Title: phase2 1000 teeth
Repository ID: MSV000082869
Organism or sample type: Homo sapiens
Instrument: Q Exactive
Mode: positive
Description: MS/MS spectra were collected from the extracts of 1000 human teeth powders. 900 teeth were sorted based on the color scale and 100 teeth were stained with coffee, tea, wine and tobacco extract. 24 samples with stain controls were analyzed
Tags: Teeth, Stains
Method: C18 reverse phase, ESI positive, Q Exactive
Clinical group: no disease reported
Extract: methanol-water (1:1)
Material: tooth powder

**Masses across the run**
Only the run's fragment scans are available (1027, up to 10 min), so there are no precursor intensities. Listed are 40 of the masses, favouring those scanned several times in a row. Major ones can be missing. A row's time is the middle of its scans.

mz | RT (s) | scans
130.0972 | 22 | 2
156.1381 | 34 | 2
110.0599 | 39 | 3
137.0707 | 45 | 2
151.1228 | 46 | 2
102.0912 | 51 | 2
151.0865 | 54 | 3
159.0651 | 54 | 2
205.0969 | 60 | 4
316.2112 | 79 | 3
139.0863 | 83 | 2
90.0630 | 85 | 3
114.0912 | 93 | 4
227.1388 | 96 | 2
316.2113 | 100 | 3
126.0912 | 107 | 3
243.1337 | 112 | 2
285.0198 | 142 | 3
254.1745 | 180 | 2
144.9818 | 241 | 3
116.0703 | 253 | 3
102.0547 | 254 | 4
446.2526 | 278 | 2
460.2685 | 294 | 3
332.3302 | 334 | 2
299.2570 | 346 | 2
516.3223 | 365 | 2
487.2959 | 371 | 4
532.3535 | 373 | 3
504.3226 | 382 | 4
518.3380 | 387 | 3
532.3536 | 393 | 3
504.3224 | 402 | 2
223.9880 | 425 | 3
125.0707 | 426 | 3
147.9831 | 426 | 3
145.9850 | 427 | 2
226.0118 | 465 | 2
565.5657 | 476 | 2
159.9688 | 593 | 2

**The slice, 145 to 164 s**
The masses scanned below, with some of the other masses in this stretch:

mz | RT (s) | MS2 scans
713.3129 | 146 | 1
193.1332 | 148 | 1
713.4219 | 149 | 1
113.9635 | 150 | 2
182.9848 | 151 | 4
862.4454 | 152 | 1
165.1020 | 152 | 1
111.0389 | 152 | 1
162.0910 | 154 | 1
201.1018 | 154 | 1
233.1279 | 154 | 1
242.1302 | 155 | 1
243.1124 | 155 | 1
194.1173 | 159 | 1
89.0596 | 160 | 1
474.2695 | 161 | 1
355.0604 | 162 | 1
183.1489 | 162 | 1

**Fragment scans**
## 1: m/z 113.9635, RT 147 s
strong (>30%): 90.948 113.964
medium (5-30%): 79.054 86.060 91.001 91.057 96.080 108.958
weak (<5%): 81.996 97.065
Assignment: Formula: undetermined. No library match.

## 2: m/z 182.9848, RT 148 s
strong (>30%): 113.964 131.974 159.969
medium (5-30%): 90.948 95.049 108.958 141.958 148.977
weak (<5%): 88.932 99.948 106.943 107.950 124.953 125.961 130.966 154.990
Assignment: Reads as inorganic or metal-containing ion.

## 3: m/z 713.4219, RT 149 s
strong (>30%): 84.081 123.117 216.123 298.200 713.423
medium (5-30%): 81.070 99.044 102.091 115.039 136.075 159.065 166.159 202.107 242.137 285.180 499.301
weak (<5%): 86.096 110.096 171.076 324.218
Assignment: Best ion formula, uncertain: C36H61N2O12+.
Peak assignments:
  81.070: C6H9+
  84.081: C5H10N+
  99.044: C5H7O2+
  102.091: C5H12NO+
  115.039: C5H7O3+
  123.117: C9H15+
  136.075: C8H10NO+
  159.065: C7H11O4+
  166.159: C11H20N+
  202.107: C9H16NO4+
  216.123: C10H18NO4+
  285.180: C14H25N2O4+
  298.200: C16H28NO4+
  499.301: C25H43N2O8+
  713.423: precursor

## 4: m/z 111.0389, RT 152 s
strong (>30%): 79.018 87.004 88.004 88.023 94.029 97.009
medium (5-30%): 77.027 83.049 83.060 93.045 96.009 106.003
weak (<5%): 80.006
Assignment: Formula: undetermined. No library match.

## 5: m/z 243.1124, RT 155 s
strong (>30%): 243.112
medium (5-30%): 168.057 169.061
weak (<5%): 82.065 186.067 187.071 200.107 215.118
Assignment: The ion is C14H15N2O2+. A better scan would help confirm this.

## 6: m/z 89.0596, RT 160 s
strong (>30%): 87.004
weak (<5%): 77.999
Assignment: Best ion formula, uncertain: C4H9O2+. A better scan would help confirm this.

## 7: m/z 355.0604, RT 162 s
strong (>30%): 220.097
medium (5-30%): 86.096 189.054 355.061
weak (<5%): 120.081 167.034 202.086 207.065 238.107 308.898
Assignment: Small ions: 86.096 C5H12N+. Ranked ion formulas (unconfirmed): C16H17Cl2N2O3+ 0.20. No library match.

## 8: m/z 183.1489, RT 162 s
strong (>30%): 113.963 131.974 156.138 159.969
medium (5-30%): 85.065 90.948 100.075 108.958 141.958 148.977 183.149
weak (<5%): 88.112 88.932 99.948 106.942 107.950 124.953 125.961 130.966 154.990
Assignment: The ion is C10H19N2O+. A better scan would help confirm this. Some main peaks are unassigned, so the spectrum may be mixed.

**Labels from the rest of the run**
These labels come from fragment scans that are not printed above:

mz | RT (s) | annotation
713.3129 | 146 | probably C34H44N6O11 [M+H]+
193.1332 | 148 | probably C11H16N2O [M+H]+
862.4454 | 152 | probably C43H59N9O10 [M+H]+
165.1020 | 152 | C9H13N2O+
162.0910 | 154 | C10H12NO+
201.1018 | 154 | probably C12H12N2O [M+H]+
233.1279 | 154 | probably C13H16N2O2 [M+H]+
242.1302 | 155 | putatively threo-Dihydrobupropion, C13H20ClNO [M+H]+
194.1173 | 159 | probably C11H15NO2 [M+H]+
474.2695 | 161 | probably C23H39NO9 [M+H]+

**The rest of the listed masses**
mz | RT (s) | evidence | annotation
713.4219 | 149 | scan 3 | tentatively C36H61N2O12+
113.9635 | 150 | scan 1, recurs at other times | not assigned (perhaps background, or a peak's tail)
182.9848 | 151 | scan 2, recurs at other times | probably an inorganic or metal-containing ion (perhaps background, or a peak's tail)
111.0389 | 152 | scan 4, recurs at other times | not assigned (perhaps background, or a peak's tail)
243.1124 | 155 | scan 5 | probably C14H15N2O2+
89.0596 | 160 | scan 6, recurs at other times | tentatively C4H9O2+ (perhaps background, or a peak's tail)
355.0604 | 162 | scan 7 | not assigned
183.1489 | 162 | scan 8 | probably C10H19N2O+ (the spectrum may be mixed)